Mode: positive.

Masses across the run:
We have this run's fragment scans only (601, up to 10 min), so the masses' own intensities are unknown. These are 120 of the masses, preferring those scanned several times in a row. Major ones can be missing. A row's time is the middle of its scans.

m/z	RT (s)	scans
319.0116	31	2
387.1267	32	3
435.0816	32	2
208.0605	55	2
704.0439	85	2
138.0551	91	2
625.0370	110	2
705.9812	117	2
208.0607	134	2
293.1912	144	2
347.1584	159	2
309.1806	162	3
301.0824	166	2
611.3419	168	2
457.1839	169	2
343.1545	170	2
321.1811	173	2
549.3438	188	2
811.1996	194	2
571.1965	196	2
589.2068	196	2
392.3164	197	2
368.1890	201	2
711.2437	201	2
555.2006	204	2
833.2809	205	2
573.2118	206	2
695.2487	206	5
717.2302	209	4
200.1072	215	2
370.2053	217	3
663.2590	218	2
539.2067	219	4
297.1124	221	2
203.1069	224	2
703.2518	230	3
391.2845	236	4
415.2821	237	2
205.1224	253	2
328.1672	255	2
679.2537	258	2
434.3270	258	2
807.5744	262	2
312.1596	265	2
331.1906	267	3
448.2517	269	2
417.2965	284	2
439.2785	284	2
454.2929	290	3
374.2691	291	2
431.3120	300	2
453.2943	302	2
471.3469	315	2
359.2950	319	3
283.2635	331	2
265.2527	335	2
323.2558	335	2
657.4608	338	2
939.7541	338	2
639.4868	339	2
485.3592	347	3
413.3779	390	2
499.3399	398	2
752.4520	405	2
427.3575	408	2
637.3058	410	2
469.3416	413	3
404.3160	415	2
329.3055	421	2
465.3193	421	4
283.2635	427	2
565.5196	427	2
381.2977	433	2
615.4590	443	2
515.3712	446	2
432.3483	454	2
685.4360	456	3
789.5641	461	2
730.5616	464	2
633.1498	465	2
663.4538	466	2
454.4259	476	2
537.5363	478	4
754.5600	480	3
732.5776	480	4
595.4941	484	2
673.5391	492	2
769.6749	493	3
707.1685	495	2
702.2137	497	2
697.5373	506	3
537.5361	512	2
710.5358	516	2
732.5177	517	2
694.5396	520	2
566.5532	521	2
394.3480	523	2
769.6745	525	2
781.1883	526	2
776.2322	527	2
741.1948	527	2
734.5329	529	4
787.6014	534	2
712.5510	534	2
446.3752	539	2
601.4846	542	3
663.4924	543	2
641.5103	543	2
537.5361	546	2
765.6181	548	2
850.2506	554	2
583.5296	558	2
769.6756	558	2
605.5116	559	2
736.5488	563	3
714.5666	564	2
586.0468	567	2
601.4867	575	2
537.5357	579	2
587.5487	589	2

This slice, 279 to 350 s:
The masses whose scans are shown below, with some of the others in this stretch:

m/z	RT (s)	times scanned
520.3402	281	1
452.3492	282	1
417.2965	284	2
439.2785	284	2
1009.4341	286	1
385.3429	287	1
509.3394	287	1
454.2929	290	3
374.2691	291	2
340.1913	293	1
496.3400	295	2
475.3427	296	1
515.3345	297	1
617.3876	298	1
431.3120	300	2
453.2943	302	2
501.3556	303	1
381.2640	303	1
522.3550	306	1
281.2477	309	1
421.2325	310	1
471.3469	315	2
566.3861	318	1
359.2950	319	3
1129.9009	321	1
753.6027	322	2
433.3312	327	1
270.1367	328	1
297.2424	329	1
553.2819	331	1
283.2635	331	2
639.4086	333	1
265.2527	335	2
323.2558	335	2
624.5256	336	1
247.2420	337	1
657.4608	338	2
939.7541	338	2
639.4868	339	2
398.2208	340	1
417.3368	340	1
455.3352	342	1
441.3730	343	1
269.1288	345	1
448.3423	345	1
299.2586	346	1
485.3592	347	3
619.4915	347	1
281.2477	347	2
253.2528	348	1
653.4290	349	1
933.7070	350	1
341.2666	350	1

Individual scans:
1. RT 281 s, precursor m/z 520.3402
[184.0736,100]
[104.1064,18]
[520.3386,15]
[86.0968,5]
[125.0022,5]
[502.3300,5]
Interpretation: lysophosphatidylcholine; LPC 18:2; C26H50NO7P; [M+H]+.
Peak formulas, by exact mass:
- 86.0968 C5H12N+
- 104.1064 C5H14NO+
- 184.0736 C5H15NO4P+
- 502.3300 C26H49NO6P+
- 520.3386 C26H51NO7P+ precursor

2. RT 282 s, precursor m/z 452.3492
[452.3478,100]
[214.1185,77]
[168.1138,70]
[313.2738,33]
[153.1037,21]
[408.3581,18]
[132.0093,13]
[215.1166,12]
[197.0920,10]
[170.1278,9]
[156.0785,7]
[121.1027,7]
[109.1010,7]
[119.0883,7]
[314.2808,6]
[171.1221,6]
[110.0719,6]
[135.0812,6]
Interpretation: Low-mass fragments fit 168.1138 C8H14N3O+, 109.1010 C8H13+. Formula candidates: C25H46N3O4+ 0.37.

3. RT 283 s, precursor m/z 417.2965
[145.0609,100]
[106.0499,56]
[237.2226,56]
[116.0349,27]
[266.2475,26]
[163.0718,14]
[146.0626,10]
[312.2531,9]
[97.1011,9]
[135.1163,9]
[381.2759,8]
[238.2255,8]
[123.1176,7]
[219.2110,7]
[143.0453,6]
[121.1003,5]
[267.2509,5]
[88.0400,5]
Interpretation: Likely formula C21H40N2O6 ([M+H]+, ion C21H41N2O6+). Likely class: Carboxylic acids and derivatives.
Structure candidates for C21H40N2O6 [M+H]+, most likely first:
- CCCCCCCCCCCCCC(O)CC(=O)NCC(=O)NC(CO)C(=O)O (in silico) (15%)
- CC(C)CCCCCCCCCCC(O)CC(=O)NCC(=O)NC(CO)C(=O)O (in silico) (6%)
- none of these (79%)
Peak formulas, by exact mass:
- 88.0400 C3H6NO2+
- 97.1011 C7H13+
- 106.0499 C3H8NO3+
- 116.0349 C4H6NO3+
- 123.1176 C9H15+
- 135.1163 C10H15+
- 143.0453 C5H7N2O3+
- 145.0609 C5H9N2O3+
- 163.0718 C5H11N2O4+
- 219.2110 C16H27+
- 266.2475 C17H32NO+
- 312.2531 C18H34NO3+
- 381.2759 C21H37N2O4+

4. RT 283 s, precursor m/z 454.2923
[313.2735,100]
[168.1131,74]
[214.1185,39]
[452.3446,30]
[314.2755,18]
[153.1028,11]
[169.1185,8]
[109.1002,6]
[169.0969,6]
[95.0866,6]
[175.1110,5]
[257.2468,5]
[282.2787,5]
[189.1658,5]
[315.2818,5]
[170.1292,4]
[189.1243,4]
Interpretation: LPE 16:0, C21H44NO7P, [M+H]+; lysophosphatidylethanolamine by its class-specific fragments. The spectrum gives chain length, not branching or attachment site.
Peak formulas, by exact mass:
- 95.0866 C7H11+
- 175.1110 C12H15O+
- 282.2787 C18H36NO+
- 313.2735 C19H37O3+

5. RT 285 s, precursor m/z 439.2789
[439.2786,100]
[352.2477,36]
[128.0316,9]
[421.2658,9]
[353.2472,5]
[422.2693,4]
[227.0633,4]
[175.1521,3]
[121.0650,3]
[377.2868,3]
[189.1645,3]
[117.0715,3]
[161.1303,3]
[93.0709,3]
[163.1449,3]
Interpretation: Elutes with scan 3, and the two masses fit one molecule, C21H40N2O6, as [M+H]+ there and [M+Na]+ here. So this ion is probably C21H40N2NaO6+.
Structure candidates for C21H40N2O6 [M+Na]+, most likely first:
- CCCCCCCCCCCCCC(O)CC(=O)NCC(=O)NC(CO)C(=O)O (in silico) (11%)
- CC(C)CCCCCCCCCCC(O)CC(=O)NCC(=O)NC(CO)C(=O)O (in silico) (9%)
- none of these (80%)
Peak formulas, by exact mass:
- 93.0709 C7H9+
- 121.0650 C8H9O+
- 128.0316 C3H7NNaO3+
- 163.1449 C7H19N2O2+
- 189.1645 C14H21+
- 227.0633 C7H12N2NaO5+
- 352.2477 C20H34NO4+
- 439.2786 C21H40N2NaO6+ precursor

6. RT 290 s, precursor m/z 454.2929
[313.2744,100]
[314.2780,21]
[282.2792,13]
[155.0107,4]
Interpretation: LPE 16:0, C21H44NO7P, [M+H]+; lysophosphatidylethanolamine by its class-specific fragments. The spectrum gives chain length, not branching or attachment site.
Peak formulas, by exact mass:
- 155.0107 C3H8O5P+
- 282.2792 C18H36NO+
- 313.2744 C19H37O3+

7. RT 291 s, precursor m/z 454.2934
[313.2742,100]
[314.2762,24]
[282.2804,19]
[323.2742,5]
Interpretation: Lipid: LPE 16:0 (C21H44NO7P, [M+H]+).
Peak formulas, by exact mass:
- 282.2804 C18H36NO+
- 313.2742 C19H37O3+

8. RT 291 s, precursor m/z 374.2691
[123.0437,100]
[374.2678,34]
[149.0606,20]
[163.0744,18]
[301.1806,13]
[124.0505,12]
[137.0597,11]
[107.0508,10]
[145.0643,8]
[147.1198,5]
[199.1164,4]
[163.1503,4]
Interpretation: The ion is C23H36NO3+. Likely class: Phenols.
Peak formulas, by exact mass:
- 123.0437 C7H7O2+
- 137.0597 C8H9O2+
- 145.0643 C10H9O+
- 149.0606 C9H9O2+
- 301.1806 C19H25O3+
- 374.2678 C23H36NO3+ precursor

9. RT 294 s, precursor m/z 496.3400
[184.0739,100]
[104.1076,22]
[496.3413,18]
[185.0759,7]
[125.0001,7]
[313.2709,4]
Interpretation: Level 3: LPC 16:0 | C24H50NO7P | [M+H]+.
Peak formulas, by exact mass:
- 104.1076 C5H14NO+
- 125.0001 C2H6O4P+
- 184.0739 C5H15NO4P+
- 496.3413 C24H51NO7P+ precursor

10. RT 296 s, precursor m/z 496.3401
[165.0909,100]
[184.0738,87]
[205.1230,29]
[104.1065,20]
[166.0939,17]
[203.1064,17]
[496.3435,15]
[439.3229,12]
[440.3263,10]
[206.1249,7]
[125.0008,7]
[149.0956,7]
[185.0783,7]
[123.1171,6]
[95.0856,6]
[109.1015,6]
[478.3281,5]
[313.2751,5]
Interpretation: Lipid: LPC 16:0 (C24H50NO7P, [M+H]+).
Peak formulas, by exact mass:
- 95.0856 C7H11+
- 104.1065 C5H14NO+
- 109.1015 C8H13+
- 123.1171 C9H15+
- 125.0008 C2H6O4P+
- 149.0956 C10H13O+
- 165.0909 C10H13O2+
- 184.0738 C5H15NO4P+
- 203.1064 C13H15O2+
- 205.1230 C13H17O2+
- 313.2751 C19H37O3+
- 496.3435 C24H51NO7P+ precursor

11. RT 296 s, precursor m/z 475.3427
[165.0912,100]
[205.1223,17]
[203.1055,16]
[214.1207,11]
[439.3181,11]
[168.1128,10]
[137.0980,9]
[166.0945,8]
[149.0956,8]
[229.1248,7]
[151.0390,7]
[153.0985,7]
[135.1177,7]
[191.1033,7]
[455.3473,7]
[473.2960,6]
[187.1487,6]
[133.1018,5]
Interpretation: Ion formula probably C29H47O5+.
Peak formulas, by exact mass:
- 133.1018 C10H13+
- 135.1177 C10H15+
- 149.0956 C10H13O+
- 151.0390 C8H7O3+
- 165.0912 C10H13O2+
- 187.1487 C14H19+
- 205.1223 C13H17O2+

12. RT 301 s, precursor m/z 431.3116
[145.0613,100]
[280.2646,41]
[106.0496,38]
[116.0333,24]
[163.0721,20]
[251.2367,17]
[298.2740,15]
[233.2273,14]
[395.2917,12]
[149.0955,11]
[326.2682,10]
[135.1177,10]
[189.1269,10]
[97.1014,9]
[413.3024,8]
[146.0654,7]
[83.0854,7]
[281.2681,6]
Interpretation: [M+H]+ of C22H42N2O6; a weak lead is N-3-hydroxy-13-methyl-hexadecanoyl glycyl-serine, CC(C)CCCCCCCCCCCC(O)CC(=O)NCC(=O)NC(CO)C(=O)O or something close to it. Likely class: Carboxylic acids and derivatives.
Peak formulas, by exact mass:
- 83.0854 C6H11+
- 97.1014 C7H13+
- 106.0496 C3H8NO3+
- 135.1177 C10H15+
- 145.0613 C5H9N2O3+
- 149.0955 C10H13O+
- 163.0721 C5H11N2O4+
- 189.1269 C13H17O+
- 233.2273 C17H29+
- 251.2367 C17H31O+
- 280.2646 C18H34NO+
- 298.2740 C18H36NO2+
- 395.2917 C22H39N2O4+
- 413.3024 C22H41N2O5+

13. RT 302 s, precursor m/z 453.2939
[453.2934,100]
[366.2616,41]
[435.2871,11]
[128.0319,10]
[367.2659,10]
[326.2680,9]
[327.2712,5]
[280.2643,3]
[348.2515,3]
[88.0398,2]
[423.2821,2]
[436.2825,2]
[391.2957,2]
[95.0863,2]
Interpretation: Appears at about the same time as scan 12, and together they fit one molecule, C22H42N2O6, as [M+H]+ there and [M+Na]+ here. So this ion is probably C22H42N2NaO6+.
Structure candidates for C22H42N2O6 [M+Na]+, most likely first:
- N-3-hydroxy-13-methyl-hexadecanoyl glycyl-serine, CC(C)CCCCCCCCCCCC(O)CC(=O)NCC(=O)NC(CO)C(=O)O (25%)
- CCCCCCCCCCCCCCC(O)CC(=O)NCC(=O)NC(CO)C(=O)O (in silico) (6%)
- CCCC(C)CCCCCCCCCC(O)CC(=O)NCC(=O)NC(CO)C(=O)O (4%)
- none of these (65%)
Peak formulas, by exact mass:
- 88.0398 C3H6NO2+
- 95.0863 C7H11+
- 128.0319 C3H7NNaO3+
- 280.2643 C18H34NO+
- 326.2680 C17H37NNaO3+
- 348.2515 C19H35NNaO3+
- 366.2616 C19H37NNaO4+
- 423.2821 C21H40N2NaO5+
- 453.2934 C22H42N2NaO6+ precursor

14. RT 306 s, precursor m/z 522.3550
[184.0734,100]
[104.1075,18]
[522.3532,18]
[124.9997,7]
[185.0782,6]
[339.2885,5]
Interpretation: Fragments are those of a lysophosphatidylcholine. Mass fits LPC 18:1, C26H52NO7P, as [M+H]+. The chain is known only by its carbons and double bonds.
Peak formulas, by exact mass:
- 104.1075 C5H14NO+
- 124.9997 C2H6O4P+
- 184.0734 C5H15NO4P+
- 522.3532 C26H53NO7P+ precursor

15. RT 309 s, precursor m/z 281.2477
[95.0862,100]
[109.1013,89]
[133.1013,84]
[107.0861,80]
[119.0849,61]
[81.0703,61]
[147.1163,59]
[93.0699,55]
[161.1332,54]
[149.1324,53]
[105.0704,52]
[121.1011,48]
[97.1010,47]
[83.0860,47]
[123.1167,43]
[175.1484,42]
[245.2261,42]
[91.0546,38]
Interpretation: The ion is C18H33O2+. Likely class: Fatty Acyls.
Peak formulas, by exact mass:
- 81.0703 C6H9+
- 83.0860 C6H11+
- 91.0546 C7H7+
- 93.0699 C7H9+
- 95.0862 C7H11+
- 97.1010 C7H13+
- 105.0704 C8H9+
- 107.0861 C8H11+
- 109.1013 C8H13+
- 119.0849 C9H11+
- 121.1011 C9H13+
- 123.1167 C9H15+
- 133.1013 C10H13+
- 147.1163 C11H15+
- 149.1324 C11H17+
- 245.2261 C18H29+

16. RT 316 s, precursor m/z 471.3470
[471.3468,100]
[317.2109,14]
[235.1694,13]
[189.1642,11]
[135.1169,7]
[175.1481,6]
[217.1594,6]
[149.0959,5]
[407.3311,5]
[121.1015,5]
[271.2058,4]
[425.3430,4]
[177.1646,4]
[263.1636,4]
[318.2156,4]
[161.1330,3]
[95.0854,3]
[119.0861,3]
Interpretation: C30H46O4, seen as [M+H]+. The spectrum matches enoxolone, CC1(C(=O)O)CCC2(C)CCC3(C)C(=CC(=O)C4C5(C)CCC(O)C(C)(C)C5CCC43C)C2C1 (MSI level 2). Could also be CC1(C(=O)O)CCC2(C)CCC3(C)C(=C2C1)CC(=O)C1C2(C)CCC(O)C(C)(C)C2CCC13C.
Peak formulas, by exact mass:
- 95.0854 C7H11+
- 119.0861 C9H11+
- 121.1015 C9H13+
- 135.1169 C10H15+
- 149.0959 C10H13O+
- 161.1330 C12H17+
- 175.1481 C13H19+
- 177.1646 C13H21+
- 189.1642 C14H21+
- 217.1594 C15H21O+
- 235.1694 C15H23O2+
- 263.1636 C16H23O3+
- 271.2058 C19H27O+
- 317.2109 C20H29O3+
- 407.3311 C29H43O+
- 425.3430 C29H45O2+
- 471.3468 C30H47O4+ precursor

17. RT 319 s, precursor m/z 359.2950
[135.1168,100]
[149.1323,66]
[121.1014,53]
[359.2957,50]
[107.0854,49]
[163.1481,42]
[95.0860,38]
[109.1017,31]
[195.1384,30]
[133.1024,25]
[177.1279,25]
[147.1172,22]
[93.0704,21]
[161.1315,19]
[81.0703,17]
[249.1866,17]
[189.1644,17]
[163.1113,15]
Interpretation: The ion is C24H39O2+. Likely class: Steroids and steroid derivatives.
Peak formulas, by exact mass:
- 81.0703 C6H9+
- 93.0704 C7H9+
- 95.0860 C7H11+
- 107.0854 C8H11+
- 109.1017 C8H13+
- 121.1014 C9H13+
- 135.1168 C10H15+
- 147.1172 C11H15+
- 149.1323 C11H17+
- 163.1113 C11H15O+
- 163.1481 C12H19+
- 177.1279 C12H17O+
- 189.1644 C14H21+
- 195.1384 C12H19O2+
- 359.2957 C24H39O2+ precursor

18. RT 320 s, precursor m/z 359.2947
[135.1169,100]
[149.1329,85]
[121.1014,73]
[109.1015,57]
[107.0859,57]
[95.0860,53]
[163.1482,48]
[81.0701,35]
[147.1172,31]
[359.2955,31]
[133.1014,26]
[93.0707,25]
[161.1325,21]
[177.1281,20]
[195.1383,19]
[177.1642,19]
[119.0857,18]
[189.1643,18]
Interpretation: The ion is C24H39O2+.
Peak formulas, by exact mass:
- 81.0701 C6H9+
- 93.0707 C7H9+
- 95.0860 C7H11+
- 107.0859 C8H11+
- 109.1015 C8H13+
- 119.0857 C9H11+
- 121.1014 C9H13+
- 133.1014 C10H13+
- 135.1169 C10H15+
- 147.1172 C11H15+
- 149.1329 C11H17+
- 161.1325 C12H17+
- 163.1482 C12H19+
- 177.1281 C12H17O+
- 177.1642 C13H21+
- 189.1643 C14H21+
- 195.1383 C12H19O2+
- 359.2955 C24H39O2+ precursor

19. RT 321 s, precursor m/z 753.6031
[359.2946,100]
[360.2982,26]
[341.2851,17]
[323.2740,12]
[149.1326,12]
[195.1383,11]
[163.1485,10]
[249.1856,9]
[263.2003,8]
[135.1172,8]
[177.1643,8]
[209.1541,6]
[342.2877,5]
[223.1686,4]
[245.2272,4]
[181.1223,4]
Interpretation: The ion is C48H81O6+. Likely class: Steroids and steroid derivatives.
Peak formulas, by exact mass:
- 135.1172 C10H15+
- 149.1326 C11H17+
- 163.1485 C12H19+
- 177.1643 C13H21+
- 181.1223 C11H17O2+
- 195.1383 C12H19O2+
- 209.1541 C13H21O2+
- 223.1686 C14H23O2+
- 245.2272 C18H29+
- 249.1856 C16H25O2+
- 263.2003 C17H27O2+
- 323.2740 C24H35+
- 341.2851 C24H37O+
- 359.2946 C24H39O2+

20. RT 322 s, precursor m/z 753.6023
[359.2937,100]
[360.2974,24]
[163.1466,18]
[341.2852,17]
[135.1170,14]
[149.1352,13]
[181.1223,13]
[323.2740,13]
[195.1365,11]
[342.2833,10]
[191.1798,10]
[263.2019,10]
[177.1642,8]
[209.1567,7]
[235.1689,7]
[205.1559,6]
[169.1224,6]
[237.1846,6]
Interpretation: The ion is C48H81O6+. Likely class: Steroids and steroid derivatives.
Peak formulas, by exact mass:
- 135.1170 C10H15+
- 169.1224 C10H17O2+
- 177.1642 C13H21+
- 181.1223 C11H17O2+
- 191.1798 C14H23+
- 235.1689 C15H23O2+
- 237.1846 C15H25O2+
- 263.2019 C17H27O2+
- 323.2740 C24H35+
- 341.2852 C24H37O+
- 359.2937 C24H39O2+

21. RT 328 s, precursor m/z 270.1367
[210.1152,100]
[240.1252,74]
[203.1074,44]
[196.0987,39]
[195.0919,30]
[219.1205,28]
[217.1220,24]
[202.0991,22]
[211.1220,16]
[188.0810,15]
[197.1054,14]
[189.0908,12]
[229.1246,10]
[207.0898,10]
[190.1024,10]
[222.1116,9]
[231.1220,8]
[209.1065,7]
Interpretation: Precursor loses CH2O to 240.1252, C2H4O2 to 210.1152.

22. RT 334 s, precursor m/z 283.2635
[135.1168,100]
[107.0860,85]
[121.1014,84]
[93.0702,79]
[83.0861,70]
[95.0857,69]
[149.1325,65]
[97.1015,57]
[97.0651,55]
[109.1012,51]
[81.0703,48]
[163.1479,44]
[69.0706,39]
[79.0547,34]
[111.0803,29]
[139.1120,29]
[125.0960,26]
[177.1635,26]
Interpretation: The ion is C18H35O2+. Likely class: Fatty Acyls.
Peak formulas, by exact mass:
- 69.0706 C5H9+
- 79.0547 C6H7+
- 81.0703 C6H9+
- 83.0861 C6H11+
- 93.0702 C7H9+
- 95.0857 C7H11+
- 97.0651 C6H9O+
- 97.1015 C7H13+
- 107.0860 C8H11+
- 109.1012 C8H13+
- 111.0803 C7H11O+
- 121.1014 C9H13+
- 125.0960 C8H13O+
- 135.1168 C10H15+
- 139.1120 C9H15O+
- 149.1325 C11H17+

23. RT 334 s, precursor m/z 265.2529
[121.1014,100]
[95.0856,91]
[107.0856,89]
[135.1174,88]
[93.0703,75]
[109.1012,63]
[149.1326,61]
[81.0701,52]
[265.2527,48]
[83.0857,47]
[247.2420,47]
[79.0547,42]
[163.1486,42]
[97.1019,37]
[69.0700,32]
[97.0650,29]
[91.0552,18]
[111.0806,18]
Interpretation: The ion is C18H33O+.
Peak formulas, by exact mass:
- 69.0700 C5H9+
- 79.0547 C6H7+
- 81.0701 C6H9+
- 83.0857 C6H11+
- 91.0552 C7H7+
- 93.0703 C7H9+
- 95.0856 C7H11+
- 97.0650 C6H9O+
- 97.1019 C7H13+
- 107.0856 C8H11+
- 109.1012 C8H13+
- 111.0806 C7H11O+
- 121.1014 C9H13+
- 135.1174 C10H15+
- 149.1326 C11H17+
- 163.1486 C12H19+
- 247.2420 C18H31+
- 265.2527 C18H33O+ precursor

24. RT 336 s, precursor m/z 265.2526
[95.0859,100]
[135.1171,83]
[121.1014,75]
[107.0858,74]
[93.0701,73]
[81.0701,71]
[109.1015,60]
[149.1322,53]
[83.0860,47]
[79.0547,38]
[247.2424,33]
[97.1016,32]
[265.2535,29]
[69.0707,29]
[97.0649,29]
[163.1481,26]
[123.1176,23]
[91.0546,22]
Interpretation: The ion is C18H33O+.
Peak formulas, by exact mass:
- 69.0707 C5H9+
- 79.0547 C6H7+
- 81.0701 C6H9+
- 83.0860 C6H11+
- 91.0546 C7H7+
- 93.0701 C7H9+
- 95.0859 C7H11+
- 97.0649 C6H9O+
- 97.1016 C7H13+
- 107.0858 C8H11+
- 109.1015 C8H13+
- 121.1014 C9H13+
- 123.1176 C9H15+
- 135.1171 C10H15+
- 149.1322 C11H17+
- 163.1481 C12H19+
- 247.2424 C18H31+
- 265.2535 C18H33O+ precursor

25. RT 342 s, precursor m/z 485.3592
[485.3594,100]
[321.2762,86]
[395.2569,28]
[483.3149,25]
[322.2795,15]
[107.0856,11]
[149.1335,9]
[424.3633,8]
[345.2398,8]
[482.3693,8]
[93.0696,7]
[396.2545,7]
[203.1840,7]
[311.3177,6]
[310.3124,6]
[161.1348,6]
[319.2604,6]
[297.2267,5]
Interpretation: Low-mass fragments fit 107.0856 C8H11+, 93.0696 C7H9+.

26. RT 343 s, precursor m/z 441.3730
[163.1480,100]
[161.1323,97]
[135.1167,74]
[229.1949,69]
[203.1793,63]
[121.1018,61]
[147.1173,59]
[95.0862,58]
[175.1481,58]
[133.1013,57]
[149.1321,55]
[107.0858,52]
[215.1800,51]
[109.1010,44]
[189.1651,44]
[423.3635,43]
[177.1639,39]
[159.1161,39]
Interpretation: Putatively Soyaspongenol C (C30H48O2, [M+H]+): CC1(C)C=CC2(C)CCC3(C)C(=CCC4C5(C)CCC(O)C(C)(CO)C5CCC43C)C2C1. Class: Lipids and lipid-like molecules / Prenol lipids.
Peak formulas, by exact mass:
- 95.0862 C7H11+
- 107.0858 C8H11+
- 109.1010 C8H13+
- 121.1018 C9H13+
- 133.1013 C10H13+
- 135.1167 C10H15+
- 147.1173 C11H15+
- 149.1321 C11H17+
- 159.1161 C12H15+
- 161.1323 C12H17+
- 163.1480 C12H19+
- 175.1481 C13H19+
- 177.1639 C13H21+
- 203.1793 C15H23+
- 215.1800 C16H23+
- 229.1949 C17H25+
- 423.3635 C30H47O+

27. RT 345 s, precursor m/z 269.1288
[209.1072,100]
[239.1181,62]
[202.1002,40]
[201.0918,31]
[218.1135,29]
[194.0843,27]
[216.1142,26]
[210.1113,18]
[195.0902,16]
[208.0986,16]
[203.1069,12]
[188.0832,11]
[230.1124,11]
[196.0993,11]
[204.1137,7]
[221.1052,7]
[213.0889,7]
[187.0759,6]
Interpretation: Precursor loses CH2O to 239.1181, C2H4O2 to 209.1072.

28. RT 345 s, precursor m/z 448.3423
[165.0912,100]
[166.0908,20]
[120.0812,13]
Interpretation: Ion formula probably C27H46NO4+.
Peak formulas, by exact mass:
- 120.0812 C8H10N+
- 165.0912 C10H13O2+

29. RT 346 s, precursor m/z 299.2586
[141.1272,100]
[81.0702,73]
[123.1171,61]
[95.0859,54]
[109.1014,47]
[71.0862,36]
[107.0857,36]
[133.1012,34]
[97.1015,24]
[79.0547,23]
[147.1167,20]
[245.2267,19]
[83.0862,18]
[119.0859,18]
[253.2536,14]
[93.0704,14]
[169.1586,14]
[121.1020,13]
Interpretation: Tentatively 10-Oxooctadecanoic acid, CCCCCCCCC(=O)CCCCCCCCC(=O)O (C18H34O3, [M+H]+). Likely class: Fatty Acyls.
Structure candidates for C18H34O3 [M+H]+, most likely first:
- 10-Oxooctadecanoic acid, CCCCCCCCC(=O)CCCCCCCCC(=O)O (65%)
- none of these (35%)
Peak formulas, by exact mass:
- 71.0862 C5H11+
- 79.0547 C6H7+
- 81.0702 C6H9+
- 83.0862 C6H11+
- 93.0704 C7H9+
- 95.0859 C7H11+
- 97.1015 C7H13+
- 107.0857 C8H11+
- 109.1014 C8H13+
- 119.0859 C9H11+
- 121.1020 C9H13+
- 123.1171 C9H15+
- 133.1012 C10H13+
- 141.1272 C9H17O+
- 147.1167 C11H15+
- 169.1586 C11H21O+
- 245.2267 C18H29+
- 253.2536 C17H33O+

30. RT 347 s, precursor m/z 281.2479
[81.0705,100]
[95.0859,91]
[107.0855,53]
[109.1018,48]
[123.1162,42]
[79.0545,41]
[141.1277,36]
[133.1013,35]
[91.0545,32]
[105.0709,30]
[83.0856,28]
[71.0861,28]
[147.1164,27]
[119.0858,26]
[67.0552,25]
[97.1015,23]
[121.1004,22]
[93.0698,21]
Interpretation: Comes out with scan 29, and the two masses fit one molecule, C18H34O3, as [M+H]+ there and [M+H-H2O]+ here. That would make the ion C18H33O2+.
Peak formulas, by exact mass:
- 67.0552 C5H7+
- 71.0861 C5H11+
- 79.0545 C6H7+
- 81.0705 C6H9+
- 83.0856 C6H11+
- 91.0545 C7H7+
- 93.0698 C7H9+
- 95.0859 C7H11+
- 97.1015 C7H13+
- 105.0709 C8H9+
- 107.0855 C8H11+
- 109.1018 C8H13+
- 119.0858 C9H11+
- 121.1004 C9H13+
- 123.1162 C9H15+
- 133.1013 C10H13+
- 141.1277 C9H17O+
- 147.1164 C11H15+

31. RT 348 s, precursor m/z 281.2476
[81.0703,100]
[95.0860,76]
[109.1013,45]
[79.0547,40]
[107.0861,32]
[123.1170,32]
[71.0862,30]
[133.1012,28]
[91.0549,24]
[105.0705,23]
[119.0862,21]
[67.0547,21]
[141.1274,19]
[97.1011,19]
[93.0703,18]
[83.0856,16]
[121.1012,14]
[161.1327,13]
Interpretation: Elutes with scan 29, and the two masses fit one molecule, C18H34O3, as [M+H]+ there and [M+H-H2O]+ here. The ion is then C18H33O2+.
Peak formulas, by exact mass:
- 67.0547 C5H7+
- 71.0862 C5H11+
- 79.0547 C6H7+
- 81.0703 C6H9+
- 83.0856 C6H11+
- 91.0549 C7H7+
- 93.0703 C7H9+
- 95.0860 C7H11+
- 97.1011 C7H13+
- 105.0705 C8H9+
- 107.0861 C8H11+
- 109.1013 C8H13+
- 119.0862 C9H11+
- 121.1012 C9H13+
- 123.1170 C9H15+
- 133.1012 C10H13+
- 141.1274 C9H17O+

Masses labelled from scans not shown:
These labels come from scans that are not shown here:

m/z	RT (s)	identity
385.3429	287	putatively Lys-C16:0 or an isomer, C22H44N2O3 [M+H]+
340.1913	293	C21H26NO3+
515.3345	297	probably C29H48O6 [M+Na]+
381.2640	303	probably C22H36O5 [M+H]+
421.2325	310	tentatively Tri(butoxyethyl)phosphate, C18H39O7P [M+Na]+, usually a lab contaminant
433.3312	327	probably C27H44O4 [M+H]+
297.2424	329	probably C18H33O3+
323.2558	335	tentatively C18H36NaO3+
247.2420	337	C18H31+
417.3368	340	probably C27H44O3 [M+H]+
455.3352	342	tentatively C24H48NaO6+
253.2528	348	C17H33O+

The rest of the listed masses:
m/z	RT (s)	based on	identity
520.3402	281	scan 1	LPC 18:2, C26H50NO7P [M+H]+
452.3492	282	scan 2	not assigned
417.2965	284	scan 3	probably C21H40N2O6 [M+H]+
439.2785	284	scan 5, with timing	probably [M+Na]+ of the molecule that gives 417.2965 (C21H40N2O6)
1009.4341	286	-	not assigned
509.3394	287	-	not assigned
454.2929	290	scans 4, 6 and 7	LPE 16:0, C21H44NO7P [M+H]+
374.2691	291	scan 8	C23H36NO3+
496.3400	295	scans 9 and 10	LPC 16:0, C24H50NO7P [M+H]+
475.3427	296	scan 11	tentatively C29H47O5+
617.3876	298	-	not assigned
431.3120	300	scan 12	tentatively N-3-hydroxy-13-methyl-hexadecanoyl glycyl-serine or an isomer, C22H42N2O6 [M+H]+
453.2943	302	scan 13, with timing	probably [M+Na]+ of the molecule that gives 431.3120 (C22H42N2O6)
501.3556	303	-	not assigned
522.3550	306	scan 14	LPC 18:1, C26H52NO7P [M+H]+
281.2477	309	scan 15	C18H33O2+
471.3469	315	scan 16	putatively enoxolone or an isomer, C30H46O4 [M+H]+
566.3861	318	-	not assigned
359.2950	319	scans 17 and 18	C24H39O2+
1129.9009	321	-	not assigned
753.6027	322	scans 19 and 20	C48H81O6+
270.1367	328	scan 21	not assigned
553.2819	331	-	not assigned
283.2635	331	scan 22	C18H35O2+
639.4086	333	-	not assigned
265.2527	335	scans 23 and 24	C18H33O+
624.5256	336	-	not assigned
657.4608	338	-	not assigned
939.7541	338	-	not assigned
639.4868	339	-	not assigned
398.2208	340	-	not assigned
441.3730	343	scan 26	putatively Soyaspongenol C, C30H48O2 [M+H]+
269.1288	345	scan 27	not assigned
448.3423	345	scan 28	tentatively C27H46NO4+
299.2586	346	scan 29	tentatively 10-Oxooctadecanoic acid, C18H34O3 [M+H]+
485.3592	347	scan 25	not assigned
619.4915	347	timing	probably [2M+Na]+ of the molecule that gives 299.2586 (tentatively 10-Oxooctadecanoic acid)
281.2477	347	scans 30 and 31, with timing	probably [M+H-H2O]+ of the molecule that gives 299.2586 (tentatively 10-Oxooctadecanoic acid)
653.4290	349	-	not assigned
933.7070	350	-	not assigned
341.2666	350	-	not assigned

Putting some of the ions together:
- At 284 s, 2 masses probably come from one molecule, C21H40N2O6: 417.2965 [M+H]+ and 439.2785 [M+Na]+.
- At 300 s, 2 masses probably come from one molecule, tentatively N-3-hydroxy-13-methyl-hexadecanoyl glycyl-serine or an isomer (C22H42N2O6): 431.3120 [M+H]+ and 453.2943 [M+Na]+.
- At 346 s, 3 masses probably come from one molecule, tentatively 10-Oxooctadecanoic acid (C18H34O3): 299.2586 [M+H]+, 281.2477 [M+H-H2O]+ and 619.4915 [2M+Na]+.